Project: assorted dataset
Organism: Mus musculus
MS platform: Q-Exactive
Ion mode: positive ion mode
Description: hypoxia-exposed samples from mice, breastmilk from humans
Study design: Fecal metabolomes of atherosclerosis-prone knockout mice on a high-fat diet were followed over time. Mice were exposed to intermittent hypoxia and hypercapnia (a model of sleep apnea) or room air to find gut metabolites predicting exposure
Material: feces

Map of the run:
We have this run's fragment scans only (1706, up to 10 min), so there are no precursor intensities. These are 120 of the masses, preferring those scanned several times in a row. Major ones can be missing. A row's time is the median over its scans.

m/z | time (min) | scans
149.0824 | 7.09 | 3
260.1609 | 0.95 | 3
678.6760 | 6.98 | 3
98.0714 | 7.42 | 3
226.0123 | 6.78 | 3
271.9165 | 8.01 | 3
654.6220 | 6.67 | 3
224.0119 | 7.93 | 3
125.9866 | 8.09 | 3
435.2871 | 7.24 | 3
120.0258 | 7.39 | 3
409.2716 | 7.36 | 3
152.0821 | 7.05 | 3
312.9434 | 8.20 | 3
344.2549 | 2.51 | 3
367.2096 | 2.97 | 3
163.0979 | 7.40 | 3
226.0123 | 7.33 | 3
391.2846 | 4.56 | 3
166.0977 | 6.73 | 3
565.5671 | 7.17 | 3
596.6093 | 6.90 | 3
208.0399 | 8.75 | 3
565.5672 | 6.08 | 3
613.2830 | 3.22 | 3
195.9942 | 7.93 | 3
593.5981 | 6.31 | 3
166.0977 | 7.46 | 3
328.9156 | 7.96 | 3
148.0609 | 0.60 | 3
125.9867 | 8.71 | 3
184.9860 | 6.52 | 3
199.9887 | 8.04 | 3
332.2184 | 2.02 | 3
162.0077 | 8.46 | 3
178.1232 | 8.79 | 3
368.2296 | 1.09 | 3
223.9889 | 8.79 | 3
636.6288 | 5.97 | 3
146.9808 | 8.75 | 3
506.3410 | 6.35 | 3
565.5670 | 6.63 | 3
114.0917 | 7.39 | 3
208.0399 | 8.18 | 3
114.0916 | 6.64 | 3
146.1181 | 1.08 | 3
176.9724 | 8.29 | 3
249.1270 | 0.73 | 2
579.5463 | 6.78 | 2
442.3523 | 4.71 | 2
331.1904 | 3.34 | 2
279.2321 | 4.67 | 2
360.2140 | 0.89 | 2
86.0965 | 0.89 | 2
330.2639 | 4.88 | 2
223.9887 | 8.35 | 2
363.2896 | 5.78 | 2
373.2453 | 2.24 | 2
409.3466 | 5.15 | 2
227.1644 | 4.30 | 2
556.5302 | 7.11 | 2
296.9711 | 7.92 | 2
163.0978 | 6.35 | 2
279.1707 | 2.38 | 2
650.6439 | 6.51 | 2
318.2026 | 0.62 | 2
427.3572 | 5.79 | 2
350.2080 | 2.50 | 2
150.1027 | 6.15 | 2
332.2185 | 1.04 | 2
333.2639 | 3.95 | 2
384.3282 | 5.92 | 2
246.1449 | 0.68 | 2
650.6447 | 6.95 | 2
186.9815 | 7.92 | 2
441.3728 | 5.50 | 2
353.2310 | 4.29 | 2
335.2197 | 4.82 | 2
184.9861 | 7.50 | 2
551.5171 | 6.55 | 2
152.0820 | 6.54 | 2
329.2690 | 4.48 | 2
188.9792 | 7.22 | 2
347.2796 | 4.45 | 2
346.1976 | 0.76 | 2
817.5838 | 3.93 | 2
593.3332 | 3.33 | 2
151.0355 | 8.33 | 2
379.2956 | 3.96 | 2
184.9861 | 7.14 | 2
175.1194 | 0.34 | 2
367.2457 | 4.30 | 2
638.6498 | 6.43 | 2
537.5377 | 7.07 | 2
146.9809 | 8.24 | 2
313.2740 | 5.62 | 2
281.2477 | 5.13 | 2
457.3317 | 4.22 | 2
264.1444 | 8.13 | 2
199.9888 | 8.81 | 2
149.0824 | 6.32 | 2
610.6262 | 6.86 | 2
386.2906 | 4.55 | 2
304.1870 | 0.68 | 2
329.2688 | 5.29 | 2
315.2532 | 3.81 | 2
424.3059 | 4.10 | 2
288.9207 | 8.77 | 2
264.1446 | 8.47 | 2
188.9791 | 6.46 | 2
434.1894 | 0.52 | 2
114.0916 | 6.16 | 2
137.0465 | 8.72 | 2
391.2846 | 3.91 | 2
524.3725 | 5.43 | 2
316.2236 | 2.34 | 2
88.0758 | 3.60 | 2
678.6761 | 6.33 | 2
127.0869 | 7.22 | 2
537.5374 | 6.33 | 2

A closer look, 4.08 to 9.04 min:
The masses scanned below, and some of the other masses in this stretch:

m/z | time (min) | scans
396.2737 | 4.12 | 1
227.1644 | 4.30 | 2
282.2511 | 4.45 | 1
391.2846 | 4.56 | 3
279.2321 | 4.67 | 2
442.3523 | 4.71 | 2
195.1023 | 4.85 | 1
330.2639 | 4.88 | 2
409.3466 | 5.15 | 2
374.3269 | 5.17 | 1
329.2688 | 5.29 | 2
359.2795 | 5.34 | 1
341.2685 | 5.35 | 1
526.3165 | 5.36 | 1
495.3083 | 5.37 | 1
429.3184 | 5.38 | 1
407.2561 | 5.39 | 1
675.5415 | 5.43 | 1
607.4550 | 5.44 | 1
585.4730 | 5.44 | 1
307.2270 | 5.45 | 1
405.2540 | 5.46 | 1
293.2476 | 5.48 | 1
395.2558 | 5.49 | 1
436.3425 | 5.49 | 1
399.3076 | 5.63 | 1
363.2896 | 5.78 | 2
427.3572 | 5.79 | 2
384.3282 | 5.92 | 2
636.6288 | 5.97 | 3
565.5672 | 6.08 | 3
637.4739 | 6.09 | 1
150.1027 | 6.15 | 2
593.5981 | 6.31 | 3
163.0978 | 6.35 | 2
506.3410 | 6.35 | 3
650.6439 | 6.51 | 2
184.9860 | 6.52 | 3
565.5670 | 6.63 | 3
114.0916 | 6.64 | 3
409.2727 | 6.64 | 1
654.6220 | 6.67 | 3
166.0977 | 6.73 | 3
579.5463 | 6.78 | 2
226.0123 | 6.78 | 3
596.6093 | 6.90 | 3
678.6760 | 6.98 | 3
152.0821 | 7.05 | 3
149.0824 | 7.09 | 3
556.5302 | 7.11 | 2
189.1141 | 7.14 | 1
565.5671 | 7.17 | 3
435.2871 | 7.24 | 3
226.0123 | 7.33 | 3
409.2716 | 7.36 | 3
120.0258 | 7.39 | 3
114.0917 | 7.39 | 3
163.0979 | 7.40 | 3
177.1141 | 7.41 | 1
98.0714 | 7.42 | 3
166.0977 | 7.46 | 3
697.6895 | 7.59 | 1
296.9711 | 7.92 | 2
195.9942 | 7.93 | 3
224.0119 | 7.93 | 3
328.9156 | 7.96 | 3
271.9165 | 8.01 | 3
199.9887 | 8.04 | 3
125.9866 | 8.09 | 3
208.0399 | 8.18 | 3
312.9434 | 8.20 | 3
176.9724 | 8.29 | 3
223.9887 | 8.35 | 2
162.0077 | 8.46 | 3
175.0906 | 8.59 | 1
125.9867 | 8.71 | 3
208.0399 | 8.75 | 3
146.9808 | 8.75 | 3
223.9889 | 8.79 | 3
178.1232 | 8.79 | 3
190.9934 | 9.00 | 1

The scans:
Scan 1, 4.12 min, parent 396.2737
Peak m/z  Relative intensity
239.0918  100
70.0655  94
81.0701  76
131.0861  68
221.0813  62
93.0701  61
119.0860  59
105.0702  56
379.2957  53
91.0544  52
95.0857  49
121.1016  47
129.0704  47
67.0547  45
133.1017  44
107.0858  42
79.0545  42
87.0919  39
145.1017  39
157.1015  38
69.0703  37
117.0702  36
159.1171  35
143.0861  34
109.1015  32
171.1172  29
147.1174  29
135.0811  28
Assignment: Tentative composition C22H38NO5+. (p = 0.66).
Peak assignments: 67.0547 C5H7+; 69.0703 C5H9+; 70.0655 C4H8N+; 79.0545 C6H7+; 81.0701 C6H9+; 91.0544 C7H7+; 93.0701 C7H9+; 95.0857 C7H11+; 105.0702 C8H9+; 107.0858 C8H11+; 109.1015 C8H13+; 117.0702 C9H9+; 119.0860 C9H11+; 129.0704 C10H9+; 131.0861 C10H11+; 133.1017 C10H13+; 135.0811 C9H11O+; 143.0861 C11H11+; 145.1017 C11H13+; 147.1174 C11H15+; 157.1015 C12H13+; 159.1171 C12H15+; 171.1172 C13H15+; 239.0918 C12H15O5+

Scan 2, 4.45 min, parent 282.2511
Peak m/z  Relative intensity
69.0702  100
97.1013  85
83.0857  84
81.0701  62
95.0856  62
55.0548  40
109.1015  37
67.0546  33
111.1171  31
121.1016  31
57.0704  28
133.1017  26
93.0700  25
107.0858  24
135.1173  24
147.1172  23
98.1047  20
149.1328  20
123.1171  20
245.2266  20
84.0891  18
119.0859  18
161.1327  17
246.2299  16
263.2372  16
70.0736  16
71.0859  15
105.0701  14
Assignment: The ion is C18H33O2+. The selected precursor is its M+1 isotope peak. (p = 0.92)

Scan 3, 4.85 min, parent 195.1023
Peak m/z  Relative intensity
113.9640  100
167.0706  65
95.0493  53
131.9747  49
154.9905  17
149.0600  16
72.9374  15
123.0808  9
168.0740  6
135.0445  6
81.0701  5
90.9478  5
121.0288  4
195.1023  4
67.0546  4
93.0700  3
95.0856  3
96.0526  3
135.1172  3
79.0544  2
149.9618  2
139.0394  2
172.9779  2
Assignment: Tentative composition C11H15O3+. Some main peaks are unassigned, so the spectrum may be mixed.

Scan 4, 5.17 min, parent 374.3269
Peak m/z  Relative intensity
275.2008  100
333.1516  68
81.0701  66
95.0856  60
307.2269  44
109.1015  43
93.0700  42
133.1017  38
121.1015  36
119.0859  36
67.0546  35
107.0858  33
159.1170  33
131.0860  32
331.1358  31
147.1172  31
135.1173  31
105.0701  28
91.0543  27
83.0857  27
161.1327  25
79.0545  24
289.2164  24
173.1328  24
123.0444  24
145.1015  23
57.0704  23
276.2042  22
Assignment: Tentative composition C21H44NO4+. Another ion of the same compound would help confirm this. (p = 0.58).
Peak assignments: 57.0704 C4H9+; 67.0546 C5H7+; 79.0545 C6H7+; 81.0701 C6H9+; 83.0857 C6H11+; 91.0543 C7H7+; 93.0700 C7H9+; 95.0856 C7H11+; 105.0701 C8H9+; 107.0858 C8H11+; 109.1015 C8H13+; 119.0859 C9H11+; 123.0444 C7H7O2+; 131.0860 C10H11+; 133.1017 C10H13+; 135.1173 C10H15+; 145.1015 C11H13+; 147.1172 C11H15+; 159.1170 C12H15+; 161.1327 C12H17+; 173.1328 C13H17+

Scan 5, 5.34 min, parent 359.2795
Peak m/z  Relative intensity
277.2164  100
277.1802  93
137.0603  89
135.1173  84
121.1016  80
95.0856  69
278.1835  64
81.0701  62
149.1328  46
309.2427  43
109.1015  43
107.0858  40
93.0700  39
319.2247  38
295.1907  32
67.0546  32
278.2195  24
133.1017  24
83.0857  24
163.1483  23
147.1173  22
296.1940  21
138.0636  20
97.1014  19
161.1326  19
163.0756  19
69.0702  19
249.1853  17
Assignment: Likely formula C20H38O5 ([M+H]+, ion C20H39O5+). This scan alone may not settle the call. (p = 0.92).
Peak assignments: 67.0546 C5H7+; 69.0702 C5H9+; 81.0701 C6H9+; 83.0857 C6H11+; 93.0700 C7H9+; 95.0856 C7H11+; 97.1014 C7H13+; 107.0858 C8H11+; 109.1015 C8H13+; 133.1017 C10H13+; 135.1173 C10H15+; 137.0603 C8H9O2+; 147.1173 C11H15+; 149.1328 C11H17+; 161.1326 C12H17+; 163.0756 C10H11O2+; 163.1483 C12H19+; 277.2164 C18H29O2+; 309.2427 C19H33O3+

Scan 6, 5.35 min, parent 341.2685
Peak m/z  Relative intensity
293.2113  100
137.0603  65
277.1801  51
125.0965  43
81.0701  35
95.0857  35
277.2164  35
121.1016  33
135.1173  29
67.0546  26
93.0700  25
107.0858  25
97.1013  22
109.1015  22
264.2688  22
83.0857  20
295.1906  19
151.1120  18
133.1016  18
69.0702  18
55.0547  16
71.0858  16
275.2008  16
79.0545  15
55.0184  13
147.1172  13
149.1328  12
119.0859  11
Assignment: Likely formula C20H36O4 ([M+H]+, ion C20H37O4+). (p = 0.86).
Peak assignments: 55.0184 C3H3O+; 55.0547 C4H7+; 67.0546 C5H7+; 69.0702 C5H9+; 71.0858 C5H11+; 79.0545 C6H7+; 81.0701 C6H9+; 83.0857 C6H11+; 93.0700 C7H9+; 95.0857 C7H11+; 97.1013 C7H13+; 107.0858 C8H11+; 109.1015 C8H13+; 119.0859 C9H11+; 125.0965 C8H13O+; 133.1016 C10H13+; 135.1173 C10H15+; 137.0603 C8H9O2+; 147.1172 C11H15+; 149.1328 C11H17+; 151.1120 C10H15O+; 275.2008 C18H27O2+; 277.2164 C18H29O2+; 293.2113 C18H29O3+

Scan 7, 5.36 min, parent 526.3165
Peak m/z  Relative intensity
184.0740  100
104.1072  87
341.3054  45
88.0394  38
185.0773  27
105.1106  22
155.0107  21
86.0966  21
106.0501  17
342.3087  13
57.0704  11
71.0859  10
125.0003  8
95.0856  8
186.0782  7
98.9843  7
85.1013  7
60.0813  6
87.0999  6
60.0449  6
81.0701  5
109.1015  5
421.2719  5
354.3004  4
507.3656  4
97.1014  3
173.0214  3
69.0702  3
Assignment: Tentatively the lipid LPS 18:0 (C24H48NO9P, [M+H]+). (p = 0.66).
Peak assignments: 57.0704 C4H9+; 60.0449 C2H6NO+; 60.0813 C3H10N+; 71.0859 C5H11+; 81.0701 C6H9+; 85.1013 C6H13+; 86.0966 C5H12N+; 88.0394 C3H6NO2+; 95.0856 C7H11+; 98.9843 H4O4P+; 104.1072 C5H14NO+; 106.0501 C3H8NO3+; 109.1015 C8H13+; 125.0003 C2H6O4P+; 155.0107 C3H8O5P+; 184.0740 C5H15NO4P+; 341.3054 C21H41O3+; 421.2719 C21H42O6P+

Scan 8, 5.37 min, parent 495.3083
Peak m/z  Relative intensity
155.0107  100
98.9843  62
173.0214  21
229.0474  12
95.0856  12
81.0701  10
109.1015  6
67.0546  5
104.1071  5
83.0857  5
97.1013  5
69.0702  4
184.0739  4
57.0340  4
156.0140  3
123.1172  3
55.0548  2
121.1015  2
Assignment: Likely formula C24H47O8P ([M+H]+, ion C24H48O8P+). (p = 0.99). Class: Glycerophospholipids.
Peak assignments: 67.0546 C5H7+; 69.0702 C5H9+; 81.0701 C6H9+; 83.0857 C6H11+; 95.0856 C7H11+; 97.1013 C7H13+; 98.9843 H4O4P+; 109.1015 C8H13+; 155.0107 C3H8O5P+; 173.0214 C3H10O6P+; 229.0474 C6H14O7P+

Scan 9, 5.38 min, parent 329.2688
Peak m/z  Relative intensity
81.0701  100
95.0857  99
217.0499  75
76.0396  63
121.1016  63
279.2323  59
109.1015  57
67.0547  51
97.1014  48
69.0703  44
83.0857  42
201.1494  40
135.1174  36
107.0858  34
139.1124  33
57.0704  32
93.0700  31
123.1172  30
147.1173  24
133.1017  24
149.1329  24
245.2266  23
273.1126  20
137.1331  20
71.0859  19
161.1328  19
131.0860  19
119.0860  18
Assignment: Likely formula C19H36O4 ([M+H]+, ion C19H37O4+). (p = 0.82). Class: Fatty Acyls.
Peak assignments: 57.0704 C4H9+; 67.0547 C5H7+; 69.0703 C5H9+; 71.0859 C5H11+; 81.0701 C6H9+; 83.0857 C6H11+; 93.0700 C7H9+; 95.0857 C7H11+; 97.1014 C7H13+; 107.0858 C8H11+; 109.1015 C8H13+; 119.0860 C9H11+; 123.1172 C9H15+; 131.0860 C10H11+; 133.1017 C10H13+; 135.1174 C10H15+; 137.1331 C10H17+; 139.1124 C9H15O+; 147.1173 C11H15+; 149.1329 C11H17+; 161.1328 C12H17+; 201.1494 C11H21O3+; 245.2266 C18H29+; 279.2323 C18H31O2+

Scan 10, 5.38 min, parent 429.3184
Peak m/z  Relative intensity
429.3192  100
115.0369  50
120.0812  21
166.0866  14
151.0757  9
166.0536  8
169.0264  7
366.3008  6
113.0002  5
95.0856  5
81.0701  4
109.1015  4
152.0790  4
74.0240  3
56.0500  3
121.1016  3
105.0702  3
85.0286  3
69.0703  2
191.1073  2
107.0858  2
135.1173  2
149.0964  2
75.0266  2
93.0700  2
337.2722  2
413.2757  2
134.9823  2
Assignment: Low-mass fragments fit 151.0757 C9H11O2+, 120.0812 C8H10N+, 109.1015 C8H13+, 105.0702 C8H9+, 95.0856 C7H11+, 85.0286 C4H5O2+, 81.0701 C6H9+, 74.0240 C2H4NO2+, 56.0500 C3H6N+. Possible markers: 120.0812 (phenylalanine immonium).

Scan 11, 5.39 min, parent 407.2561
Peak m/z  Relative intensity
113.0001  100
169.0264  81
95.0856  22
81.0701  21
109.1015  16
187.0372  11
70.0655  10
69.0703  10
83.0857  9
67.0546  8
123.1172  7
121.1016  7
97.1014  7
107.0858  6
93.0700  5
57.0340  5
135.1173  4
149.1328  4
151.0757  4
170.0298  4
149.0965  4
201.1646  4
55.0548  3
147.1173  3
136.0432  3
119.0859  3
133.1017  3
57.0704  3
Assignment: Formula candidates: C20H40O6P+ 0.78; C25H36NaO3+ 0.11. If right, neutral C20H39O6P, [M+H]+. Under C20H40O6P+: fragment formulas: 187.0372 C4H12O6P+, 169.0264 C4H10O5P+, 151.0757 C9H11O2+, 149.1328 C11H17+, 135.1173 C10H15+, 123.1172 C9H15+, 113.0001 CH6O4P+, 109.1015 C8H13+, 107.0858 C8H11+, 97.1014 C7H13+, 95.0856 C7H11+, 93.0700 C7H9+, 83.0857 C6H11+, 81.0701 C6H9+, 69.0703 C5H9+, 67.0546 C5H7+, 57.0340 C3H5O+.

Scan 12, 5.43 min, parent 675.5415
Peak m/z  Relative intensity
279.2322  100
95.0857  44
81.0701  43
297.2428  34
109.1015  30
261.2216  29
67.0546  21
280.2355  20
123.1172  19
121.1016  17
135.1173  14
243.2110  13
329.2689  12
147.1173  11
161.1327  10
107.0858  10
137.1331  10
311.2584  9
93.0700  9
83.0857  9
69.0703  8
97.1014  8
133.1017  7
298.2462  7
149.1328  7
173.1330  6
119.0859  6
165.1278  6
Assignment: Formula candidates: C38H75O9+ 0.87. If right, neutral C38H74O9, [M+H]+. Under C38H75O9+: peaks explained: 329.2689 C19H37O4+, 311.2584 C19H35O3+, 297.2428 C18H33O3+, 279.2322 C18H31O2+, 261.2216 C18H29O+, 243.2110 C18H27+, 173.1330 C13H17+, 165.1278 C11H17O+, 161.1327 C12H17+, 149.1328 C11H17+, 147.1173 C11H15+, 137.1331 C10H17+, 135.1173 C10H15+, 133.1017 C10H13+, 123.1172 C9H15+, 119.0859 C9H11+, 109.1015 C8H13+, 107.0858 C8H11+, 97.1014 C7H13+, 95.0857 C7H11+, 93.0700 C7H9+, 83.0857 C6H11+, 81.0701 C6H9+, 69.0703 C5H9+, 67.0546 C5H7+.

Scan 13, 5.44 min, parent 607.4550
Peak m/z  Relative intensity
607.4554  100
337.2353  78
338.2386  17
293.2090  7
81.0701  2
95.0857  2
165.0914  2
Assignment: Tentative composition C34H64NaO7+.
Peak assignments: 293.2090 C16H30NaO3+; 337.2353 C18H34NaO4+; 607.4554 C34H64NaO7+ precursor

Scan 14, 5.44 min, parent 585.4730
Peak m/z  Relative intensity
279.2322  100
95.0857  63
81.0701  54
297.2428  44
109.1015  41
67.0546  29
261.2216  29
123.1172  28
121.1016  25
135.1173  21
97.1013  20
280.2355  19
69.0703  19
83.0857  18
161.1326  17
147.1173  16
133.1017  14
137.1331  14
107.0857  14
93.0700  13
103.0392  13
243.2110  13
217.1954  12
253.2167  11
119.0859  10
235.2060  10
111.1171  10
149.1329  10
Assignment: Tentative composition C34H65O7+.
Peak assignments: 67.0546 C5H7+; 69.0703 C5H9+; 81.0701 C6H9+; 83.0857 C6H11+; 93.0700 C7H9+; 95.0857 C7H11+; 97.1013 C7H13+; 103.0392 C4H7O3+; 107.0857 C8H11+; 109.1015 C8H13+; 111.1171 C8H15+; 119.0859 C9H11+; 123.1172 C9H15+; 133.1017 C10H13+; 135.1173 C10H15+; 137.1331 C10H17+; 147.1173 C11H15+; 149.1329 C11H17+; 161.1326 C12H17+; 217.1954 C16H25+; 235.2060 C16H27O+; 243.2110 C18H27+; 253.2167 C16H29O2+; 261.2216 C18H29O+; 279.2322 C18H31O2+; 297.2428 C18H33O3+

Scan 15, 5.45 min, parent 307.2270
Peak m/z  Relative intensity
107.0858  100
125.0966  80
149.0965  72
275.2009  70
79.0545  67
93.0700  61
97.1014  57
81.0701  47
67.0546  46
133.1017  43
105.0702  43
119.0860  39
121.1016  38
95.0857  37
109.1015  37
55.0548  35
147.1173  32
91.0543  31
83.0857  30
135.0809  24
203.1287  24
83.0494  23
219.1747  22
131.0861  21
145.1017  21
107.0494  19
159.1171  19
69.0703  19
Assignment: Tentatively the lipid FA 18:4;O methyl ester (C19H30O3, [M+H]+). (p = 0.51).
Peak assignments: 55.0548 C4H7+; 67.0546 C5H7+; 69.0703 C5H9+; 79.0545 C6H7+; 81.0701 C6H9+; 83.0494 C5H7O+; 83.0857 C6H11+; 91.0543 C7H7+; 93.0700 C7H9+; 95.0857 C7H11+; 97.1014 C7H13+; 105.0702 C8H9+; 107.0494 C7H7O+; 107.0858 C8H11+; 109.1015 C8H13+; 119.0860 C9H11+; 125.0966 C8H13O+; 131.0861 C10H11+; 133.1017 C10H13+; 135.0809 C9H11O+; 145.1017 C11H13+; 147.1173 C11H15+; 149.0965 C10H13O+; 159.1171 C12H15+; 219.1747 C15H23O+ (loss of C4H8O2); 275.2009 C18H27O2+ (loss of CH4O)

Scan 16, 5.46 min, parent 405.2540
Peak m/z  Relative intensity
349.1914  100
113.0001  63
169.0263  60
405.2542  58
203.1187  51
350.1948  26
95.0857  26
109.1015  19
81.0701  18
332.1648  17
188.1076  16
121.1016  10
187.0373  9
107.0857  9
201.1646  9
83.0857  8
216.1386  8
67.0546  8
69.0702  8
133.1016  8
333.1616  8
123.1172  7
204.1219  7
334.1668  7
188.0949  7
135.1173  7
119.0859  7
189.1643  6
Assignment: Losses from the precursor: C4H8 to 349.1914. Low-mass fragments fit 135.1173 C10H15+, 133.1016 C10H13+, 123.1172 C9H15+, 119.0859 C9H11+, 109.1015 C8H13+, 107.0857 C8H11+, 95.0857 C7H11+, 83.0857 C6H11+, 81.0701 C6H9+, 69.0702 C5H9+, 67.0546 C5H7+.

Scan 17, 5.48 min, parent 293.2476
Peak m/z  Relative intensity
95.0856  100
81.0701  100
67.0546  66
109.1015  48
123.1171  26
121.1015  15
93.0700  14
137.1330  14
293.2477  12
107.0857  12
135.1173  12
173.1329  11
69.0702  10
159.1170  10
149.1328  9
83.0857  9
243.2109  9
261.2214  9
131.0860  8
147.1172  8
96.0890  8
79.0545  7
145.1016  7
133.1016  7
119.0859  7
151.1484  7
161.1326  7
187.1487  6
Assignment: Tentatively the lipid FA 18:3 methyl ester (C19H32O2, [M+H]+). (p = 0.84).
Peak assignments: 67.0546 C5H7+; 69.0702 C5H9+; 79.0545 C6H7+; 81.0701 C6H9+; 83.0857 C6H11+; 93.0700 C7H9+; 95.0856 C7H11+; 107.0857 C8H11+; 109.1015 C8H13+; 119.0859 C9H11+; 123.1171 C9H15+; 131.0860 C10H11+; 133.1016 C10H13+; 135.1173 C10H15+; 137.1330 C10H17+; 145.1016 C11H13+; 147.1172 C11H15+; 149.1328 C11H17+; 151.1484 C11H19+; 159.1170 C12H15+; 161.1326 C12H17+; 243.2109 C18H27+; 261.2214 C18H29O+ (loss of CH4O); 293.2477 C19H33O2+ precursor

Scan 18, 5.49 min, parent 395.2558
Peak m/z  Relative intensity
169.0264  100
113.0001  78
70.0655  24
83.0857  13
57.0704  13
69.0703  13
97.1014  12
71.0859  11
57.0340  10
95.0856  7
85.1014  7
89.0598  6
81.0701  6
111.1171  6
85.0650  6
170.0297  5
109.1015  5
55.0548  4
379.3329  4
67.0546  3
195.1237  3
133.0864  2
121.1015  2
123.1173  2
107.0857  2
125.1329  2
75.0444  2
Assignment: Low-mass fragments fit 111.1171 C8H15+, 97.1014 C7H13+, 95.0856 C7H11+, 89.0598 C4H9O2+, 85.1014 C6H13+, 85.0650 C5H9O+, 83.0857 C6H11+, 81.0701 C6H9+, 71.0859 C5H11+, 70.0655 C4H8N+, 69.0703 C5H9+, 57.0704 C4H9+, 57.0340 C3H5O+. Possible markers: 70.0655 (proline immonium).

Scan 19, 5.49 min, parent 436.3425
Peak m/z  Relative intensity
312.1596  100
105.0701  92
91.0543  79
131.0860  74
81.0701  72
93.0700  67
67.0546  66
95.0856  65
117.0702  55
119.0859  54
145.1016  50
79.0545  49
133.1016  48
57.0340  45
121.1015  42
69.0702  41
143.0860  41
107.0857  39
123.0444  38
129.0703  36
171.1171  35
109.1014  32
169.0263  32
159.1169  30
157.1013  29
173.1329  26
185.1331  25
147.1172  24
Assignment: The ion is C26H46NO4+. (p = 0.99).
Peak assignments: 57.0340 C3H5O+; 67.0546 C5H7+; 69.0702 C5H9+; 79.0545 C6H7+; 81.0701 C6H9+; 91.0543 C7H7+; 93.0700 C7H9+; 95.0856 C7H11+; 105.0701 C8H9+; 107.0857 C8H11+; 109.1014 C8H13+; 117.0702 C9H9+; 119.0859 C9H11+; 123.0444 C7H7O2+; 129.0703 C10H9+; 131.0860 C10H11+; 133.1016 C10H13+; 143.0860 C11H11+; 145.1016 C11H13+; 147.1172 C11H15+; 157.1013 C12H13+; 159.1169 C12H15+; 171.1171 C13H15+; 173.1329 C13H17+; 185.1331 C14H17+

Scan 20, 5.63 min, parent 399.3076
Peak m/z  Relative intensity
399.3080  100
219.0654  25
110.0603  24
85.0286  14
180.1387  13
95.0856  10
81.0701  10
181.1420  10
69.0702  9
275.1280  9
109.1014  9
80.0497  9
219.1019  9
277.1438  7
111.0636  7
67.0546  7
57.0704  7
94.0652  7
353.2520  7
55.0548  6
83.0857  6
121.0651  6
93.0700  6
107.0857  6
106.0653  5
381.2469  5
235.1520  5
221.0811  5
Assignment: Low-mass fragments fit 121.0651 C8H9O+, 110.0603 C6H8NO+, 109.1014 C8H13+, 107.0857 C8H11+, 106.0653 C7H8N+, 95.0856 C7H11+, 94.0652 C6H8N+, 93.0700 C7H9+, 85.0286 C4H5O2+, 83.0857 C6H11+, 81.0701 C6H9+, 80.0497 C5H6N+, 69.0702 C5H9+, 67.0546 C5H7+, 57.0704 C4H9+, 55.0548 C4H7+.

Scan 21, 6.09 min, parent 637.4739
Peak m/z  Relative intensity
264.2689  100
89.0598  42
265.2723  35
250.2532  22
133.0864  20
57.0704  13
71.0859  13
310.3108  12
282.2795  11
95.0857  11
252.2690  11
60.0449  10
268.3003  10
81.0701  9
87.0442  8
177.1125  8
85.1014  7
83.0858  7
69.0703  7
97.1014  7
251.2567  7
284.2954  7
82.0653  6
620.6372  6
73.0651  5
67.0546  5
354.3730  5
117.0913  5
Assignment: Low-mass fragments fit 133.0864 C6H13O3+, 97.1014 C7H13+, 95.0857 C7H11+, 89.0598 C4H9O2+, 87.0442 C4H7O2+, 85.1014 C6H13+, 83.0858 C6H11+, 82.0653 C5H8N+, 81.0701 C6H9+, 73.0651 C4H9O+, 71.0859 C5H11+, 69.0703 C5H9+, 67.0546 C5H7+, 60.0449 C2H6NO+, 57.0704 C4H9+. Possible markers: 133.0864 (polyethylene glycol unit), 89.0598 (polyethylene glycol unit).

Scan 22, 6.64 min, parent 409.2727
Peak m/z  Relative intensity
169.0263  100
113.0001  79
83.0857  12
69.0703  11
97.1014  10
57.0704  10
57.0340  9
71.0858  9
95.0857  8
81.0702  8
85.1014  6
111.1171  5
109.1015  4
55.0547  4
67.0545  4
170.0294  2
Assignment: Likely formula C20H41O6P ([M+H]+, ion C20H42O6P+). (p = 0.90).
Structure candidates for C20H41O6P [M+H]+, most likely first: CCCCCCCCCCCCCCCC1OCC(COP(=O)(O)OC)O1 (in silico) (0.19); not listed (0.81)
Peak assignments: 55.0547 C4H7+; 57.0340 C3H5O+; 57.0704 C4H9+; 69.0703 C5H9+; 71.0858 C5H11+; 81.0702 C6H9+; 83.0857 C6H11+; 85.1014 C6H13+; 95.0857 C7H11+; 97.1014 C7H13+; 109.1015 C8H13+; 111.1171 C8H15+; 113.0001 CH6O4P+; 169.0263 C4H10O5P+

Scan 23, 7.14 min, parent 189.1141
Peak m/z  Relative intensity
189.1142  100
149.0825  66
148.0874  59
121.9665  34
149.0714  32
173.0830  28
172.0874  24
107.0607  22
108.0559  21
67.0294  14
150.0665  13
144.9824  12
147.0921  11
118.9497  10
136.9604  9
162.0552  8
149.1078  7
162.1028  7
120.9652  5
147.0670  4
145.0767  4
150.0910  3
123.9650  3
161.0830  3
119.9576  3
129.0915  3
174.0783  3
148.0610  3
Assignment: Tentative composition C10H13N4+. The call may need more than this one scan. (p = 0.81).
Peak assignments: 67.0294 C3H3N2+; 107.0607 C6H7N2+ (loss of C4H6N2); 108.0559 C5H6N3+ (loss of C5H7N); 145.0767 C9H9N2+ (loss of CH4N2); 147.0670 C7H7N4+ (loss of C3H6); 147.0921 C9H11N2+ (loss of CH2N2); 148.0874 C8H10N3+ (loss of C2H3N); 149.0825 C7H9N4+ (loss of C3H4); 149.1078 C9H13N2+ (loss of CN2); 161.0830 C8H9N4+ (loss of C2H4); 162.1028 C9H12N3+ (loss of HCN); 172.0874 C10H10N3+ (loss of NH3); 173.0830 C9H9N4+ (loss of CH4); 189.1142 C10H13N4+ precursor

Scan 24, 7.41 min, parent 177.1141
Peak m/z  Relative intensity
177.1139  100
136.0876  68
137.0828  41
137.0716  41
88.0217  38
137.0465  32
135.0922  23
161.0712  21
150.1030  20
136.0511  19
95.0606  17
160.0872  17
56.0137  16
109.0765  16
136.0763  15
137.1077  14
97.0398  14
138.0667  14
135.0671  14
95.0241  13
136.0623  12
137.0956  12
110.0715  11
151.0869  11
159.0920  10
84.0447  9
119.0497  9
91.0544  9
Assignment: Tentative composition C9H13N4+. Another ion of the same compound would help confirm this.

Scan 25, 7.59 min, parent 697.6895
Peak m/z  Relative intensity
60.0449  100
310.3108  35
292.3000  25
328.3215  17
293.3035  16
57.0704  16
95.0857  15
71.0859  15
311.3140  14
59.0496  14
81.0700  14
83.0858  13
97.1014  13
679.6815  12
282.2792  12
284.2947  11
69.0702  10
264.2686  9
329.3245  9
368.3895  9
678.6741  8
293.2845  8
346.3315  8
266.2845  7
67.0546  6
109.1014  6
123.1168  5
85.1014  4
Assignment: Likely the lipid Cer 44:0;O3 (C44H89NO4, [M+H]+). The selected precursor is its M+1 isotope peak. (p = 0.79)

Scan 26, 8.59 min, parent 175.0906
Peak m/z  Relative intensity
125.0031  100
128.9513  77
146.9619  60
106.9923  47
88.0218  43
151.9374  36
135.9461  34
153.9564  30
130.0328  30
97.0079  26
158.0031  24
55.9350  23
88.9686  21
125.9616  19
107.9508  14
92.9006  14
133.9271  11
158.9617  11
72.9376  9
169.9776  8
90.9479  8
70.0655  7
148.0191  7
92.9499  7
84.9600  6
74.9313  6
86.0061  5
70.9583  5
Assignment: Losses from the precursor: C2H7N to 130.0328. Low-mass fragments fit 70.0655 C4H8N+.

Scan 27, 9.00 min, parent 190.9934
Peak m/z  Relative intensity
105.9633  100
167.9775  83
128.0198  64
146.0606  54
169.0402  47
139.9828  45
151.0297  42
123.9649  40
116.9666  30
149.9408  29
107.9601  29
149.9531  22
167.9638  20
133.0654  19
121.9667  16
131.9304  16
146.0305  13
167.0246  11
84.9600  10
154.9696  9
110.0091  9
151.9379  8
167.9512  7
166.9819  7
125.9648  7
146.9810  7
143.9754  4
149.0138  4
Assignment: Likely inorganic or metal-containing ion. (p = 0.80)

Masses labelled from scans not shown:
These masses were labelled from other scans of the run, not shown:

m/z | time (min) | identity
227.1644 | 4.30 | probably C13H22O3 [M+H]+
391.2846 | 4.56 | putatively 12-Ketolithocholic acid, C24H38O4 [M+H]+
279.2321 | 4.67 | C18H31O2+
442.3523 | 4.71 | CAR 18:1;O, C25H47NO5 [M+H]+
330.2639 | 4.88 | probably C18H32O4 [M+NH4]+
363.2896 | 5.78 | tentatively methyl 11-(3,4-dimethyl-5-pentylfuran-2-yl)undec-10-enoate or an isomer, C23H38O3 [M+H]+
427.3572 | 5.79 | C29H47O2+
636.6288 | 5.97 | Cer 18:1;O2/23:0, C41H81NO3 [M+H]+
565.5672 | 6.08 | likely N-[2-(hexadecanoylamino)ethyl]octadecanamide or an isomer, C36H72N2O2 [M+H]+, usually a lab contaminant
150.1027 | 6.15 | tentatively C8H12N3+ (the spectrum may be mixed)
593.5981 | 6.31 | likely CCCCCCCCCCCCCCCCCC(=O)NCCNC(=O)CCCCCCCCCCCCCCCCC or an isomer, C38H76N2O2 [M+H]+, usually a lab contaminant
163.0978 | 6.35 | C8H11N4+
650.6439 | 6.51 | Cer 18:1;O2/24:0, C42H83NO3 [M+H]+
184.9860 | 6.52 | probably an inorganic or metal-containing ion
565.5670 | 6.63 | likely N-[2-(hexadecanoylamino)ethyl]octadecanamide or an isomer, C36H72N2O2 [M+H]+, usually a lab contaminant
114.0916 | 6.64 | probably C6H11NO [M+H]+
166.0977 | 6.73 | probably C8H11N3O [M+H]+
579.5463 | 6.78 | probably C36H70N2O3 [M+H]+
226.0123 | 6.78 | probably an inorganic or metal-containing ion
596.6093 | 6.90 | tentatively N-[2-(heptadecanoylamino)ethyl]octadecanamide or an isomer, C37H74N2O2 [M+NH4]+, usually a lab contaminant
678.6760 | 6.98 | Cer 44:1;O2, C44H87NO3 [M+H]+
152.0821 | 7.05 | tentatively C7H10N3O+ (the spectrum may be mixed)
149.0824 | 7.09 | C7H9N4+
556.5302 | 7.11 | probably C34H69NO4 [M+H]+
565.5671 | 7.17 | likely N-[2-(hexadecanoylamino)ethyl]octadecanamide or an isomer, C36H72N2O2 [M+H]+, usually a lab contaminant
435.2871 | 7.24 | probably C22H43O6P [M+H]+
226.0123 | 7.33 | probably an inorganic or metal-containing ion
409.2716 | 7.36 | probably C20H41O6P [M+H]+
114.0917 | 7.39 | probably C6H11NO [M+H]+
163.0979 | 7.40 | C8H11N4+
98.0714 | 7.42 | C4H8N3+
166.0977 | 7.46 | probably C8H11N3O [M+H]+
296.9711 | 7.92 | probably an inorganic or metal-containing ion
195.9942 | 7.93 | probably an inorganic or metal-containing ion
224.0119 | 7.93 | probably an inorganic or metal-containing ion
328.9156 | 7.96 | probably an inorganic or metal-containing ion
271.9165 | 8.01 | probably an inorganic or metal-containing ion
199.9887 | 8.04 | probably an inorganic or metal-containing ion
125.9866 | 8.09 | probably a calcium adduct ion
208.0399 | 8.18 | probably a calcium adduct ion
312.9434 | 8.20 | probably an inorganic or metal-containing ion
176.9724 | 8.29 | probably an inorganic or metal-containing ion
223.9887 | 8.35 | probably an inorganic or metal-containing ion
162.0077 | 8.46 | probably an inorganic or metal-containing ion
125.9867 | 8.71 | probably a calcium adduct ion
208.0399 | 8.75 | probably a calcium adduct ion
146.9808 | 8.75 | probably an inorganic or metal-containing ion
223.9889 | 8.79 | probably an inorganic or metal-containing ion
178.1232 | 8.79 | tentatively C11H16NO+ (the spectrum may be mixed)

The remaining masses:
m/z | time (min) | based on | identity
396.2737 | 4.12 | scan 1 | tentatively C22H38NO5+
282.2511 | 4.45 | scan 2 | perhaps an isotope peak of C18H33O2+
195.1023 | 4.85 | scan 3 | tentatively C11H15O3+ (the spectrum may be mixed)
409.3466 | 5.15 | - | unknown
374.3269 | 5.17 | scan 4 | tentatively C21H44NO4+
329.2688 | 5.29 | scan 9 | probably C19H36O4 [M+H]+
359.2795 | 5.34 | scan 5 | probably C20H38O5 [M+H]+
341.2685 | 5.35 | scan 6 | probably C20H36O4 [M+H]+
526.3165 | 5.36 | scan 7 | tentatively LPS 18:0, C24H48NO9P [M+H]+
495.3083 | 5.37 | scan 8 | probably C24H47O8P [M+H]+
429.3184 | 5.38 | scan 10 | unknown
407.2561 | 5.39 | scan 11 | unknown
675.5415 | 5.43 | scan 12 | unknown
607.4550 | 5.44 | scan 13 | tentatively C34H64NaO7+
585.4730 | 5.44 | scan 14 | tentatively C34H65O7+
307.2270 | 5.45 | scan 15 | tentatively FA 18:4;O methyl ester, C19H30O3 [M+H]+
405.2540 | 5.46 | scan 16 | unknown
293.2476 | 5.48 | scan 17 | tentatively FA 18:3 methyl ester, C19H32O2 [M+H]+
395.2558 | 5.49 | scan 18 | unknown
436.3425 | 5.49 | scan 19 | C26H46NO4+
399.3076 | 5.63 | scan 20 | unknown
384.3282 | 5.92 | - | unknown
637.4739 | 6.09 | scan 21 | unknown
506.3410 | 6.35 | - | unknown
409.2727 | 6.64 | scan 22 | probably C20H41O6P [M+H]+
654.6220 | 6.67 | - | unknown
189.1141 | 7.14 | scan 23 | tentatively C10H13N4+
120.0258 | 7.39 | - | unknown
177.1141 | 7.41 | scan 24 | tentatively C9H13N4+
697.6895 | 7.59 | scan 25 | perhaps an isotope peak of C44H90NO4+
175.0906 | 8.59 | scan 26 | unknown
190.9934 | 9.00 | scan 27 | probably an inorganic or metal-containing ion